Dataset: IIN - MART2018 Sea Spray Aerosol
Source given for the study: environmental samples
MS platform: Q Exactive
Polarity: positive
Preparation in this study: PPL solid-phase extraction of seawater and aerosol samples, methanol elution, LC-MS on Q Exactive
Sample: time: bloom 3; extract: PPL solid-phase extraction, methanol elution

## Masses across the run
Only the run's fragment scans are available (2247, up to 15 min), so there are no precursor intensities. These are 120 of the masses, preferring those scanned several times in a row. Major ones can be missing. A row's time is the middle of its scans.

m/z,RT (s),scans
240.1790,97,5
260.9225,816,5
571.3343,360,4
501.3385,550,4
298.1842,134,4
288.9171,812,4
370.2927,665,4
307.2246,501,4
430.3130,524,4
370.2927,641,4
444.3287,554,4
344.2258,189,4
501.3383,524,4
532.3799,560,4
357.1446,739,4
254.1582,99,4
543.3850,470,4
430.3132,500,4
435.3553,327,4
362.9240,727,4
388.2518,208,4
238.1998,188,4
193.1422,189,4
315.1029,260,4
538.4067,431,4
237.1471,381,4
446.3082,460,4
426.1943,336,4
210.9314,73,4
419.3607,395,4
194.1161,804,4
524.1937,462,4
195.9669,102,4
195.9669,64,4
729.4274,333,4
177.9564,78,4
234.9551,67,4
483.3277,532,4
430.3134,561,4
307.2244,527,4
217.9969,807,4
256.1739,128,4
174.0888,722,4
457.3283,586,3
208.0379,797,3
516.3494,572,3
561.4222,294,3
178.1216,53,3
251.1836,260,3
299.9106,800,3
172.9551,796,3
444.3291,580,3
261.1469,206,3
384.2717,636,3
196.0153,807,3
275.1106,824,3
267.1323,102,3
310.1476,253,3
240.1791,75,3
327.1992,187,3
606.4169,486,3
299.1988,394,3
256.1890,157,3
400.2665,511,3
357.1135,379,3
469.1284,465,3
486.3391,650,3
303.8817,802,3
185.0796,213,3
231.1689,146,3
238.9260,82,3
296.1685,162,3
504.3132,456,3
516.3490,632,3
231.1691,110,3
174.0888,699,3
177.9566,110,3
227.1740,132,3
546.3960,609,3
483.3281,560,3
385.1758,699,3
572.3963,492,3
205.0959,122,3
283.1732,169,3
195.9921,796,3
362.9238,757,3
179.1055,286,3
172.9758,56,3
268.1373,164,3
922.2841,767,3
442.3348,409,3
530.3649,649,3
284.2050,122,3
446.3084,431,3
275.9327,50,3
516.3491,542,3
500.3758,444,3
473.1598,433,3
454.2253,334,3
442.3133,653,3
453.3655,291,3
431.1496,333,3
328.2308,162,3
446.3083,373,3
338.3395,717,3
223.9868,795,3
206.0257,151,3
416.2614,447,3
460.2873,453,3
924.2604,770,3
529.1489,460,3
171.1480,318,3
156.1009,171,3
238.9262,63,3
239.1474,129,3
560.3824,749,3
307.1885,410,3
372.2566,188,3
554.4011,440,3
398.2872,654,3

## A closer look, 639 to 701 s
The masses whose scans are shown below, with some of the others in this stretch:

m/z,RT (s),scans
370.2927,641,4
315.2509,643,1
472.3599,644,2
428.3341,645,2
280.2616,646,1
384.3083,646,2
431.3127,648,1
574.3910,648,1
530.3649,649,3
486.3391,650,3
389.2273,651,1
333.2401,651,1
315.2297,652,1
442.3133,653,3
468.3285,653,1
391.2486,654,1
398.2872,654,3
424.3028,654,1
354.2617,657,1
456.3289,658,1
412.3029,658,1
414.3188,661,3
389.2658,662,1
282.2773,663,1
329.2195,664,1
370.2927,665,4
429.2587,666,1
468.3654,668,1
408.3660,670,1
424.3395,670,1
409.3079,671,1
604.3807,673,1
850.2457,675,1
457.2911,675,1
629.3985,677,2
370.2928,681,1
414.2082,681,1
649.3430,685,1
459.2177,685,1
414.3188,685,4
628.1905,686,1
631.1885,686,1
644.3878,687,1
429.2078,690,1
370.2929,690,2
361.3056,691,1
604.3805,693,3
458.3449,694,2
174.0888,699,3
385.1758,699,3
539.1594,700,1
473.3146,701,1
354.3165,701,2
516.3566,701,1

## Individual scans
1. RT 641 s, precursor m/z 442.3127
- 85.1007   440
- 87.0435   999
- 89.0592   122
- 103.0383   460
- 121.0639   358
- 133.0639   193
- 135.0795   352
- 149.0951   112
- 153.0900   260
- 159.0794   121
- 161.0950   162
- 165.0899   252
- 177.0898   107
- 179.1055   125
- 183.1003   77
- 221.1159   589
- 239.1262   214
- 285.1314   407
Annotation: Ion C24H44NO6+, likely [M+NH4]+ of C24H40O6; structure open.
Peak formulas, by exact mass:
  m/z 285.1314 C14H21O6+
  m/z 239.1262 C13H19O4+
  m/z 221.1159 C13H17O3+
  m/z 183.1003 C10H15O3+
  m/z 179.1055 C11H15O2+
  m/z 177.0898 C11H13O2+
  m/z 165.0899 C10H13O2+
  m/z 161.0950 C11H13O+
  m/z 159.0794 C11H11O+
  m/z 153.0900 C9H13O2+
  m/z 149.0951 C10H13O+
  m/z 135.0795 C9H11O+
  m/z 133.0639 C9H9O+
  m/z 121.0639 C8H9O+
  m/z 103.0383 C4H7O3+
  m/z 87.0435 C4H7O2+
  m/z 85.1007 C6H13+

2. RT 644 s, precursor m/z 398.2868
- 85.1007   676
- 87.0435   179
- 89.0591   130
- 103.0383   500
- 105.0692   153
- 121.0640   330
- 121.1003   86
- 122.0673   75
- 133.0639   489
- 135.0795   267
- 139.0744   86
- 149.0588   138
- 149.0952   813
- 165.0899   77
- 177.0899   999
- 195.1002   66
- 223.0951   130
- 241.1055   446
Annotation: Ion C22H40NO5+, likely [M+NH4]+ of C22H36O5; structure open. This scan alone may not settle the call.
Peak formulas, by exact mass:
  m/z 241.1055 C12H17O5+
  m/z 195.1002 C11H15O3+
  m/z 177.0899 C11H13O2+
  m/z 165.0899 C10H13O2+
  m/z 149.0952 C10H13O+
  m/z 149.0588 C9H9O2+
  m/z 139.0744 C8H11O2+
  m/z 135.0795 C9H11O+
  m/z 133.0639 C9H9O+
  m/z 121.1003 C9H13+
  m/z 121.0640 C8H9O+
  m/z 105.0692 C8H9+
  m/z 103.0383 C4H7O3+
  m/z 87.0435 C4H7O2+
  m/z 85.1007 C6H13+

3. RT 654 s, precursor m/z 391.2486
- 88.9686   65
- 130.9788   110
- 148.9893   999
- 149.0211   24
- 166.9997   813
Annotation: Ion C20H39O5S+, likely [M+H]+ of C20H38O5S; structure open.
Peak formulas, by exact mass:
  m/z 166.9997 C4H7O5S+
  m/z 148.9893 C4H5O4S+
  m/z 130.9788 C4H3O3S+
  m/z 88.9686 C2HO2S+
Ranked candidates for C20H38O5S [M+H]+:
  CCCCC(CC)COC(=O)CS(=O)CC(=O)OCC(CC)CCCC (in silico) 13%
  bis(2-ethylhexyl) 2-hydroxysulfanylbutanedioate, CCCCC(CC)COC(=O)CC(SO)C(=O)OCC(CC)CCCC 4%
  something else 83%

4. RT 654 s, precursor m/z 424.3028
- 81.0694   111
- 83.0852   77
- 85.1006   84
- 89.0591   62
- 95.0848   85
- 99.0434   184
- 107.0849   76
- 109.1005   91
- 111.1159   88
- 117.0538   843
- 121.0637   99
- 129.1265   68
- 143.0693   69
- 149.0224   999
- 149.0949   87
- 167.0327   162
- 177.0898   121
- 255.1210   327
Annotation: Ion formula probably C24H42NO5+.
Peak formulas, by exact mass:
  m/z 255.1210 C13H19O5+
  m/z 177.0898 C11H13O2+
  m/z 167.0327 C8H7O4+
  m/z 149.0949 C10H13O+
  m/z 149.0224 C8H5O3+
  m/z 143.0693 C7H11O3+
  m/z 129.1265 C8H17O+
  m/z 121.0637 C8H9O+
  m/z 117.0538 C5H9O3+
  m/z 111.1159 C8H15+
  m/z 109.1005 C8H13+
  m/z 107.0849 C8H11+
  m/z 99.0434 C5H7O2+
  m/z 95.0848 C7H11+
  m/z 85.1006 C6H13+
  m/z 83.0852 C6H11+
  m/z 81.0694 C6H9+

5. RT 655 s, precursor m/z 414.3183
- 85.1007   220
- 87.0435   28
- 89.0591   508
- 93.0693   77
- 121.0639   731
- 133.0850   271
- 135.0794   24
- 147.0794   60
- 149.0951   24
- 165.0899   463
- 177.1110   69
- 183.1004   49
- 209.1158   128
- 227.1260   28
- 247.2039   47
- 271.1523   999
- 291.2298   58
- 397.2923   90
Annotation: Ion C23H44NO5+, likely [M+NH4]+ of C23H40O5; structure open.
Peak formulas, by exact mass:
  m/z 397.2923 C23H41O5+ (loss of NH3)
  m/z 271.1523 C14H23O5+
  m/z 209.1158 C12H17O3+
  m/z 183.1004 C10H15O3+
  m/z 165.0899 C10H13O2+
  m/z 147.0794 C10H11O+
  m/z 121.0639 C8H9O+
  m/z 93.0693 C7H9+
  m/z 85.1007 C6H13+

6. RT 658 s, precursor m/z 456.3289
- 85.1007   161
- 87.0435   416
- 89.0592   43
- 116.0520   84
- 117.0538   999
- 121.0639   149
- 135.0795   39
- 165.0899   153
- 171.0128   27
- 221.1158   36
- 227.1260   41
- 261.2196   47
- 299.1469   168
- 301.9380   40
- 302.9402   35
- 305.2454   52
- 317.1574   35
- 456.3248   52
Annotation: Ion C25H46NO6+, likely [M+NH4]+ of C25H42O6; structure open.
Peak formulas, by exact mass:
  m/z 456.3248 C25H46NO6+ precursor
  m/z 305.2454 C20H33O2+
  m/z 299.1469 C15H23O6+
  m/z 261.2196 C18H29O+
  m/z 227.1260 C12H19O4+
  m/z 165.0899 C10H13O2+
  m/z 121.0639 C8H9O+
  m/z 117.0538 C5H9O3+
  m/z 87.0435 C4H7O2+
  m/z 85.1007 C6H13+

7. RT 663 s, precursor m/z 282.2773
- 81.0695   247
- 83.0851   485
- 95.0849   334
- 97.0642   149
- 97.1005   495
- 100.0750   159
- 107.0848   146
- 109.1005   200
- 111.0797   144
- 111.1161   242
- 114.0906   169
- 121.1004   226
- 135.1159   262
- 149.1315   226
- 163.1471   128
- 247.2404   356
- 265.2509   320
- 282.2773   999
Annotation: A weak lead: FA 18:1 amide, C18H35NO, [M+H]+.
Peak formulas, by exact mass:
  m/z 282.2773 C18H36NO+ precursor
  m/z 265.2509 C18H33O+ (loss of NH3)
  m/z 247.2404 C18H31+ (loss of H2O + NH3)
  m/z 149.1315 C11H17+
  m/z 135.1159 C10H15+
  m/z 121.1004 C9H13+
  m/z 114.0906 C6H12NO+
  m/z 111.1161 C8H15+
  m/z 111.0797 C7H11O+
  m/z 109.1005 C8H13+
  m/z 107.0848 C8H11+
  m/z 100.0750 C5H10NO+
  m/z 97.1005 C7H13+
  m/z 97.0642 C6H9O+
  m/z 95.0849 C7H11+
  m/z 83.0851 C6H11+
  m/z 81.0695 C6H9+

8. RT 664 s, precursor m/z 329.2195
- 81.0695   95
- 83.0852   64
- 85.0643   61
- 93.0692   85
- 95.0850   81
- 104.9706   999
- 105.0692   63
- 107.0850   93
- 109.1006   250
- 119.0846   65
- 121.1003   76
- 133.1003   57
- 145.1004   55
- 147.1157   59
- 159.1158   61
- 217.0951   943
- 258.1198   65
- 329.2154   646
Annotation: Low-mass fragments fit 159.1158 C12H15+, 147.1157 C11H15+, 145.1004 C11H13+, 133.1003 C10H13+, 121.1003 C9H13+, 119.0846 C9H11+, 109.1006 C8H13+, 107.0850 C8H11+, 105.0692 C8H9+, 95.0850 C7H11+, 93.0692 C7H9+, 85.0643 C5H9O+, 83.0852 C6H11+, 81.0695 C6H9+.

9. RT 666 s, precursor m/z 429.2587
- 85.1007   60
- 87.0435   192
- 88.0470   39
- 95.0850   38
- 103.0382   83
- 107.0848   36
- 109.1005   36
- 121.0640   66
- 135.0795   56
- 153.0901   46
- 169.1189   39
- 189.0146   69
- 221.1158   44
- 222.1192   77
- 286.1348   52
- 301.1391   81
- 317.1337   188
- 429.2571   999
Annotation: Ion C24H38NaO5+, likely [M+Na]+ of C24H38O5; structure open. This scan alone may not settle the call.
Peak formulas, by exact mass:
  m/z 429.2571 C24H38NaO5+ precursor
  m/z 317.1337 C16H22NaO5+
  m/z 301.1391 C16H22NaO4+
  m/z 221.1158 C13H17O3+
  m/z 189.0146 C8H6NaO4+
  m/z 169.1189 C8H18NaO2+
  m/z 153.0901 C9H13O2+
  m/z 135.0795 C9H11O+
  m/z 121.0640 C8H9O+
  m/z 109.1005 C8H13+
  m/z 107.0848 C8H11+
  m/z 103.0382 C4H7O3+
  m/z 95.0850 C7H11+
  m/z 87.0435 C4H7O2+
  m/z 85.1007 C6H13+

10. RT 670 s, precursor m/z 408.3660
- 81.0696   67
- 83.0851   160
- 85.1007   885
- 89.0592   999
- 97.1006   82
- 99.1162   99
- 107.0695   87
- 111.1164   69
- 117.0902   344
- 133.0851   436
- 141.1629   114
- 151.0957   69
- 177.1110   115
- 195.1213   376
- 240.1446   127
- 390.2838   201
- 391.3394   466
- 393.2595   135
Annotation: Ion C22H50NO5+, likely [M+NH4]+ of C22H46O5; structure open. Class: Organooxygen compounds.
Peak formulas, by exact mass:
  m/z 391.3394 C22H47O5+ (loss of NH3)
  m/z 195.1213 C8H19O5+
  m/z 151.0957 C6H15O4+
  m/z 141.1629 C10H21+
  m/z 117.0902 C6H13O2+
  m/z 111.1164 C8H15+
  m/z 107.0695 C4H11O3+
  m/z 99.1162 C7H15+
  m/z 97.1006 C7H13+
  m/z 85.1007 C6H13+
  m/z 83.0851 C6H11+
  m/z 81.0696 C6H9+
Ranked candidates for C22H46O5 [M+NH4]+:
  CCCCCCCCCCOCC(C)OCC(C)OCC(C)OCC(C)O 25%
  2-[2-[2-(2-tetradecoxyethoxy)ethoxy]ethoxy]ethanol, CCCCCCCCCCCCCCOCCOCCOCCOCCO 14%
  1-[2-[2-[2-(2-butoxyethoxy)ethoxy]ethoxy]ethoxy]decane, CCCCCCCCCCOCCOCCOCCOCCOCCCC 10%
  something else 51%

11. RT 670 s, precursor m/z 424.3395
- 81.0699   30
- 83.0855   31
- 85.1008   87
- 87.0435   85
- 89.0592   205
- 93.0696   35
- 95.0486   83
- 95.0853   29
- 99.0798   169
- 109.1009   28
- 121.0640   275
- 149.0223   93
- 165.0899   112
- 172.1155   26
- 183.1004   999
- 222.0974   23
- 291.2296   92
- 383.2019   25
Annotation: Ion C25H46NO4+, likely [M+NH4]+ of C25H42O4; structure open.
Peak formulas, by exact mass:
  m/z 291.2296 C19H31O2+
  m/z 183.1004 C10H15O3+
  m/z 165.0899 C10H13O2+
  m/z 149.0223 C8H5O3+
  m/z 121.0640 C8H9O+
  m/z 99.0798 C6H11O+
  m/z 95.0486 C6H7O+
  m/z 87.0435 C4H7O2+
  m/z 85.1008 C6H13+

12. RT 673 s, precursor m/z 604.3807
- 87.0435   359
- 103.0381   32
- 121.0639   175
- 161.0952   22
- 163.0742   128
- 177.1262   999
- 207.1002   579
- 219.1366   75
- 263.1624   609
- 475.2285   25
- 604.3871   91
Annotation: [M+NH4]+ of C34H50O8, probably Cc1cc(CCC(=O)OCCOCCOCCOC(=O)CCc2cc(C)c(O)c(C(C)(C)C)c2)cc(C(C)(C)C)c1O.
Peak formulas, by exact mass:
  m/z 604.3871 C34H54NO8+ precursor
  m/z 263.1624 C16H23O3+
  m/z 219.1366 C14H19O2+
  m/z 207.1002 C12H15O3+
  m/z 177.1262 C12H17O+
  m/z 163.0742 C10H11O2+
  m/z 121.0639 C8H9O+
  m/z 87.0435 C4H7O2+
Ranked candidates for C34H50O8 [M+NH4]+:
  Cc1cc(CCC(=O)OCCOCCOCCOC(=O)CCc2cc(C)c(O)c(C(C)(C)C)c2)cc(C(C)(C)C)c1O 85%
  something else 15%

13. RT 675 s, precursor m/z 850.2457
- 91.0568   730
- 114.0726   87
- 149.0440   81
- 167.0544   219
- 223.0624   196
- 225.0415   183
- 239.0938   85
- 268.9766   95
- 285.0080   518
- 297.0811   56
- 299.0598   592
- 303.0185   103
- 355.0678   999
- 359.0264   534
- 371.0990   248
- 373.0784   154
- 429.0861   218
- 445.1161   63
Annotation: Reads as siloxane background ion.

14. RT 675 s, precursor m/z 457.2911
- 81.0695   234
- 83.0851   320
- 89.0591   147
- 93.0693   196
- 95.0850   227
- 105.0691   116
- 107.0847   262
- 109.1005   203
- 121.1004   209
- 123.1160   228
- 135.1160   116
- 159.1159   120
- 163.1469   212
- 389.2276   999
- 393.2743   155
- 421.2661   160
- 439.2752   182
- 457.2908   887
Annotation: Low-mass fragments fit 163.1469 C12H19+, 159.1159 C12H15+, 135.1160 C10H15+, 123.1160 C9H15+, 121.1004 C9H13+, 109.1005 C8H13+, 107.0847 C8H11+, 105.0691 C8H9+, 95.0850 C7H11+, 93.0693 C7H9+, 89.0591 C4H9O2+, 83.0851 C6H11+, 81.0695 C6H9+.

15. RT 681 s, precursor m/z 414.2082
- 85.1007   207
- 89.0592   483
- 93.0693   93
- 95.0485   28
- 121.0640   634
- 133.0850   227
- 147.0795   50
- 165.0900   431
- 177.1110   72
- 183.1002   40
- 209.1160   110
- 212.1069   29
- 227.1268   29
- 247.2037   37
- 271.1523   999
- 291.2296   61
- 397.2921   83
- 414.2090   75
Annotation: Tentative formulas, best first: C20H32NO8+, score 0.26. Low-mass fragments fit 165.0900 C10H13O2+, 133.0850 C6H13O3+, 121.0640 C8H9O+, 93.0693 C7H9+, 89.0592 C4H9O2+, 85.1007 C6H13+.

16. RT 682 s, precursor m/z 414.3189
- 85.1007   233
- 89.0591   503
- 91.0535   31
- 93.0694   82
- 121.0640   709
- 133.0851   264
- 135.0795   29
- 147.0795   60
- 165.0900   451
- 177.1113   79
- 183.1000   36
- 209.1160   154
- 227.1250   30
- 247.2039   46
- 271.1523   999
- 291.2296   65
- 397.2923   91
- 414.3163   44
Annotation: Ion C23H44NO5+, likely [M+NH4]+ of C23H40O5; structure open.
Peak formulas, by exact mass:
  m/z 414.3163 C23H44NO5+ precursor
  m/z 397.2923 C23H41O5+ (loss of NH3)
  m/z 271.1523 C14H23O5+
  m/z 209.1160 C12H17O3+
  m/z 165.0900 C10H13O2+
  m/z 147.0795 C10H11O+
  m/z 121.0640 C8H9O+
  m/z 93.0694 C7H9+
  m/z 85.1007 C6H13+

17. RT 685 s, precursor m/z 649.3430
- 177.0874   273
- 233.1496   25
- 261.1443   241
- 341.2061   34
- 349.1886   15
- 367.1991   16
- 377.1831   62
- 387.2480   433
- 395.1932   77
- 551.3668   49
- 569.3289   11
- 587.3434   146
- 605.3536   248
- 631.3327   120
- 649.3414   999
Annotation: Tentative formulas, best first: C33H55NaO9P+, score 0.48. Neutral losses: H2O to 631.3327, CO2 to 605.3536, H3PO4 to 551.3668.

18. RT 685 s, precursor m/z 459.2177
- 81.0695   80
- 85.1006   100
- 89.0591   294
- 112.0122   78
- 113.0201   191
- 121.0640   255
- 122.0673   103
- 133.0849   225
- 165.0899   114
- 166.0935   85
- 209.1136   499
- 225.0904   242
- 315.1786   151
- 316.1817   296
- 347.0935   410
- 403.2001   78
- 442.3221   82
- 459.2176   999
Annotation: Low-mass fragments fit 133.0849 C6H13O3+, 121.0640 C8H9O+, 89.0591 C4H9O2+, 85.1006 C6H13+, 81.0695 C6H9+.

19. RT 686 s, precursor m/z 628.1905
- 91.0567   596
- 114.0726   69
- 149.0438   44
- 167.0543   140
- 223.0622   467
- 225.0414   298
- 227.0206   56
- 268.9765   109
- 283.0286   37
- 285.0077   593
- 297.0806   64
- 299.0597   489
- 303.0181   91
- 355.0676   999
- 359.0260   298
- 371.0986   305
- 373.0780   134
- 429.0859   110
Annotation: Reads as siloxane background ion.

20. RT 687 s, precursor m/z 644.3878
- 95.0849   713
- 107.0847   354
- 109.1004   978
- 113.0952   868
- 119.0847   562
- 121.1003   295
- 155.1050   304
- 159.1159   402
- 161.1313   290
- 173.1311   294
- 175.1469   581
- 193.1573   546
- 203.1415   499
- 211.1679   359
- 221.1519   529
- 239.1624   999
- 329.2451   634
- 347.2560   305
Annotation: Tentative formulas, best first: C33H59NO9P+, score 0.49. Low-mass fragments fit 173.1311 C13H17+, 161.1313 C12H17+, 159.1159 C12H15+, 121.1003 C9H13+, 119.0847 C9H11+, 113.0952 C7H13O+, 109.1004 C8H13+, 107.0847 C8H11+, 95.0849 C7H11+.

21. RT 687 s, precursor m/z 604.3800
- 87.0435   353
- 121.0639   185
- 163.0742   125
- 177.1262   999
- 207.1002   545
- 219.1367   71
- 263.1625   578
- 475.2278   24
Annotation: [M+NH4]+ of C34H50O8, probably Cc1cc(CCC(=O)OCCOCCOCCOC(=O)CCc2cc(C)c(O)c(C(C)(C)C)c2)cc(C(C)(C)C)c1O.
Peak formulas, by exact mass:
  m/z 263.1625 C16H23O3+
  m/z 219.1367 C14H19O2+
  m/z 207.1002 C12H15O3+
  m/z 177.1262 C12H17O+
  m/z 163.0742 C10H11O2+
  m/z 121.0639 C8H9O+
  m/z 87.0435 C4H7O2+
Ranked candidates for C34H50O8 [M+NH4]+:
  Cc1cc(CCC(=O)OCCOCCOCCOC(=O)CCc2cc(C)c(O)c(C(C)(C)C)c2)cc(C(C)(C)C)c1O 85%
  something else 15%

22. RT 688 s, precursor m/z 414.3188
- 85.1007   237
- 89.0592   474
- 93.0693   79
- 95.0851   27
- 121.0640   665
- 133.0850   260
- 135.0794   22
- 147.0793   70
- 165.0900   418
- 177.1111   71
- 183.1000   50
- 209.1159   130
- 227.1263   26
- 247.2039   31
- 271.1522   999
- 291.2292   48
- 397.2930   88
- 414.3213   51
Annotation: Ion C23H44NO5+, likely [M+NH4]+ of C23H40O5; structure open.
Peak formulas, by exact mass:
  m/z 414.3213 C23H44NO5+ precursor
  m/z 397.2930 C23H41O5+ (loss of NH3)
  m/z 271.1522 C14H23O5+
  m/z 209.1159 C12H17O3+
  m/z 183.1000 C10H15O3+
  m/z 165.0900 C10H13O2+
  m/z 147.0793 C10H11O+
  m/z 121.0640 C8H9O+
  m/z 93.0693 C7H9+
  m/z 85.1007 C6H13+

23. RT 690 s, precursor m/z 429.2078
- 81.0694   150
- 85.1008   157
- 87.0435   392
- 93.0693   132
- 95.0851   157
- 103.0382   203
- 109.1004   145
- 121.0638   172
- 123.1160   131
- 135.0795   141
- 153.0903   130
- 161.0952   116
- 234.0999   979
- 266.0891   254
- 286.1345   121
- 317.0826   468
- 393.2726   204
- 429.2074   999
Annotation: Ion C20H38NaO4S2+, likely [M+Na]+ of C20H38O4S2; structure open. Another ion of the same compound would help confirm this.
Peak formulas, by exact mass:
  m/z 429.2074 C20H38NaO4S2+ precursor
  m/z 317.0826 C12H22NaO4S2+
  m/z 161.0952 C11H13O+
  m/z 153.0903 C9H13O2+
  m/z 135.0795 C9H11O+
  m/z 123.1160 C9H15+
  m/z 121.0638 C8H9O+
  m/z 109.1004 C8H13+
  m/z 103.0382 C4H7O3+
  m/z 95.0851 C7H11+
  m/z 93.0693 C7H9+
  m/z 87.0435 C4H7O2+
  m/z 85.1008 C6H13+
  m/z 81.0694 C6H9+

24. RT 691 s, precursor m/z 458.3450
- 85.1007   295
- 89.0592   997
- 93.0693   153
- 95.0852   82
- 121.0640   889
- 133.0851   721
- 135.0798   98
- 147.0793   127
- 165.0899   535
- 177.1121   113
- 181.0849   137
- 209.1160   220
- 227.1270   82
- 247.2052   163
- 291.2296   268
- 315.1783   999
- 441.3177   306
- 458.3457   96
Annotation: Ion C25H48NO6+, likely [M+NH4]+ of C25H44O6; structure open.
Peak formulas, by exact mass:
  m/z 458.3457 C25H48NO6+ precursor
  m/z 441.3177 C25H45O6+ (loss of NH3)
  m/z 315.1783 C16H27O6+
  m/z 227.1270 C12H19O4+
  m/z 209.1160 C12H17O3+
  m/z 181.0849 C10H13O3+
  m/z 165.0899 C10H13O2+
  m/z 147.0793 C10H11O+
  m/z 135.0798 C9H11O+
  m/z 121.0640 C8H9O+
  m/z 95.0852 C7H11+
  m/z 93.0693 C7H9+
  m/z 85.1007 C6H13+
Ranked candidates for C25H44O6 [M+NH4]+:
  CCCCCCC(C)(C)c1ccc(OCCOCCOCCOCCOCCO)cc1 28%
  CCCCCCCCCc1ccc(OCCOCCOCCOCCOCCO)cc1 14%
  something else 58%

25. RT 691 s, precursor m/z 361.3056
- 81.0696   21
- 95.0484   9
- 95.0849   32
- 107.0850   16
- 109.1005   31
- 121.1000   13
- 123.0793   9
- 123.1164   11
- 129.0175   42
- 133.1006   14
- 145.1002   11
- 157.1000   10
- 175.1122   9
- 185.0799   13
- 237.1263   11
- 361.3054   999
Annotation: Low-mass fragments fit 157.1000 C12H13+, 145.1002 C11H13+, 133.1006 C10H13+, 129.0175 C5H5O4+, 123.1164 C9H15+, 123.0793 C8H11O+, 121.1000 C9H13+, 109.1005 C8H13+, 107.0850 C8H11+, 95.0849 C7H11+, 95.0484 C6H7O+, 81.0696 C6H9+.

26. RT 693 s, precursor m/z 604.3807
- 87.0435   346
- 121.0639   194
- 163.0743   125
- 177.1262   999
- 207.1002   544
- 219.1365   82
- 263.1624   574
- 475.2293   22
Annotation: [M+NH4]+ of C34H50O8, probably Cc1cc(CCC(=O)OCCOCCOCCOC(=O)CCc2cc(C)c(O)c(C(C)(C)C)c2)cc(C(C)(C)C)c1O.
Peak formulas, by exact mass:
  m/z 263.1624 C16H23O3+
  m/z 219.1365 C14H19O2+
  m/z 207.1002 C12H15O3+
  m/z 177.1262 C12H17O+
  m/z 163.0743 C10H11O2+
  m/z 121.0639 C8H9O+
  m/z 87.0435 C4H7O2+
Ranked candidates for C34H50O8 [M+NH4]+:
  Cc1cc(CCC(=O)OCCOCCOCCOC(=O)CCc2cc(C)c(O)c(C(C)(C)C)c2)cc(C(C)(C)C)c1O 85%
  something else 15%

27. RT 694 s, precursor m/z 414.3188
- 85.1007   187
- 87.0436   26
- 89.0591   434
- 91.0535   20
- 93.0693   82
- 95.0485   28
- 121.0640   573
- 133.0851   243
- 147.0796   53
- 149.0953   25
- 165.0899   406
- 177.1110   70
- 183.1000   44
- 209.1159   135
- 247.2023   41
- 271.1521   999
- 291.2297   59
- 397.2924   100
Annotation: Ion C23H44NO5+, likely [M+NH4]+ of C23H40O5; structure open.
Peak formulas, by exact mass:
  m/z 397.2924 C23H41O5+ (loss of NH3)
  m/z 271.1521 C14H23O5+
  m/z 209.1159 C12H17O3+
  m/z 183.1000 C10H15O3+
  m/z 165.0899 C10H13O2+
  m/z 147.0796 C10H11O+
  m/z 121.0640 C8H9O+
  m/z 93.0693 C7H9+
  m/z 85.1007 C6H13+

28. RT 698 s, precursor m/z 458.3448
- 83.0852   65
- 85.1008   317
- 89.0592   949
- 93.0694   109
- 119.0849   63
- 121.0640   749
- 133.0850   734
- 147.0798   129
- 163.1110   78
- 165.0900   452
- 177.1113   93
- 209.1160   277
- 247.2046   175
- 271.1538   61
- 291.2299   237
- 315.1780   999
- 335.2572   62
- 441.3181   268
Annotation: Ion C25H48NO6+, likely [M+NH4]+ of C25H44O6; structure open. Class: Benzene and substituted derivatives.
Peak formulas, by exact mass:
  m/z 441.3181 C25H45O6+ (loss of NH3)
  m/z 315.1780 C16H27O6+
  m/z 247.2046 C17H27O+
  m/z 209.1160 C12H17O3+
  m/z 165.0900 C10H13O2+
  m/z 163.1110 C11H15O+
  m/z 147.0798 C10H11O+
  m/z 121.0640 C8H9O+
  m/z 119.0849 C9H11+
  m/z 93.0694 C7H9+
  m/z 85.1008 C6H13+
  m/z 83.0852 C6H11+
Ranked candidates for C25H44O6 [M+NH4]+:
  CCCCCCC(C)(C)c1ccc(OCCOCCOCCOCCOCCO)cc1 28%
  CCCCCCCCCc1ccc(OCCOCCOCCOCCOCCO)cc1 14%
  something else 58%

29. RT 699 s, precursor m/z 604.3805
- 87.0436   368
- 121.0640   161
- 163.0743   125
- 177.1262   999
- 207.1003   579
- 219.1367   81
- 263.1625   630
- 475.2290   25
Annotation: [M+NH4]+ of C34H50O8, probably Cc1cc(CCC(=O)OCCOCCOCCOC(=O)CCc2cc(C)c(O)c(C(C)(C)C)c2)cc(C(C)(C)C)c1O.
Peak formulas, by exact mass:
  m/z 263.1625 C16H23O3+
  m/z 219.1367 C14H19O2+
  m/z 207.1003 C12H15O3+
  m/z 177.1262 C12H17O+
  m/z 163.0743 C10H11O2+
  m/z 121.0640 C8H9O+
  m/z 87.0436 C4H7O2+
Ranked candidates for C34H50O8 [M+NH4]+:
  Cc1cc(CCC(=O)OCCOCCOCCOC(=O)CCc2cc(C)c(O)c(C(C)(C)C)c2)cc(C(C)(C)C)c1O 85%
  something else 15%

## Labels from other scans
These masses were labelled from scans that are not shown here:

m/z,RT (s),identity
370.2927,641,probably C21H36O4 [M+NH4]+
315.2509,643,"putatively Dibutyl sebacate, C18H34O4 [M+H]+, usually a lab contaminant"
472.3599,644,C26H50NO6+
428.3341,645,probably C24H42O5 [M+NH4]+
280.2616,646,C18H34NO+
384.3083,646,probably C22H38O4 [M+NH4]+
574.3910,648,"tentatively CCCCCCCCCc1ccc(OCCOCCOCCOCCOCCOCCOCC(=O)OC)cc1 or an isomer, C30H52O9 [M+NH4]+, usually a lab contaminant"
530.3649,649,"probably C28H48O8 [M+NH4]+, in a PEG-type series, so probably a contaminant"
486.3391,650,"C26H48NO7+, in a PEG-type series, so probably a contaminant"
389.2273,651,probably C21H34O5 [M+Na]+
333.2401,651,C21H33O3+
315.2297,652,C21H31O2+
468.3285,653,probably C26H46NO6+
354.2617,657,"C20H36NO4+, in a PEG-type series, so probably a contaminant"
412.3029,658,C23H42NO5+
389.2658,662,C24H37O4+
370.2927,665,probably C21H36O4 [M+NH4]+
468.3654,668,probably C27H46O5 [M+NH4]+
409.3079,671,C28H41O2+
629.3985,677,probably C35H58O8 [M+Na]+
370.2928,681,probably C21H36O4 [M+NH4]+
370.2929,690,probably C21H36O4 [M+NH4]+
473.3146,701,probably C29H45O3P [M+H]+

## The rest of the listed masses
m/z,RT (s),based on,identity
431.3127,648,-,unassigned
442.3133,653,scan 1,"probably C24H40O6 [M+NH4]+, in a PEG-type series, so probably a contaminant"
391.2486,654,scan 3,probably C20H38O5S [M+H]+
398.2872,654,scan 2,"probably C22H36O5 [M+NH4]+, in a PEG-type series, so probably a contaminant"
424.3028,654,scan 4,tentatively C24H42NO5+
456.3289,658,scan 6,probably C25H42O6 [M+NH4]+
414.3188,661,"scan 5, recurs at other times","probably C23H40O5 [M+NH4]+ (perhaps background, or a peak's tail)"
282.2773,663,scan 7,"tentatively FA 18:1 amide, C18H35NO [M+H]+, usually a lab contaminant"
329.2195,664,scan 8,unassigned
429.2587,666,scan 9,probably C24H38O5 [M+Na]+
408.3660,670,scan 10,probably C22H46O5 [M+NH4]+
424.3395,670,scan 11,probably C25H42O4 [M+NH4]+
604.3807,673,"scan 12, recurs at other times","likely Cc1cc(CCC(=O)OCCOCCOCCOC(=O)CCc2cc(C)c(O)c(C(C)(C)C)c2)cc(C(C)(C)C)c1O, C34H50O8 [M+NH4]+, usually a lab contaminant (perhaps background, or a peak's tail)"
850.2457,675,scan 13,probably a siloxane background ion
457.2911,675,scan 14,unassigned
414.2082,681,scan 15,unassigned
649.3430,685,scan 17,unassigned
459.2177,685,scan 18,unassigned
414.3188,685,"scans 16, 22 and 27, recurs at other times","probably C23H40O5 [M+NH4]+ (perhaps background, or a peak's tail)"
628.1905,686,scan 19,probably a siloxane background ion
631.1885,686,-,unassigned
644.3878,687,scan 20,unassigned
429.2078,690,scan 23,probably C20H38O4S2 [M+Na]+
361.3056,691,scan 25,unassigned
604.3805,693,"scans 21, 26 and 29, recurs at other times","likely Cc1cc(CCC(=O)OCCOCCOCCOC(=O)CCc2cc(C)c(O)c(C(C)(C)C)c2)cc(C(C)(C)C)c1O, C34H50O8 [M+NH4]+, usually a lab contaminant (perhaps background, or a peak's tail)"
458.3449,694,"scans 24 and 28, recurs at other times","probably C25H44O6 [M+NH4]+ (perhaps background, or a peak's tail)"
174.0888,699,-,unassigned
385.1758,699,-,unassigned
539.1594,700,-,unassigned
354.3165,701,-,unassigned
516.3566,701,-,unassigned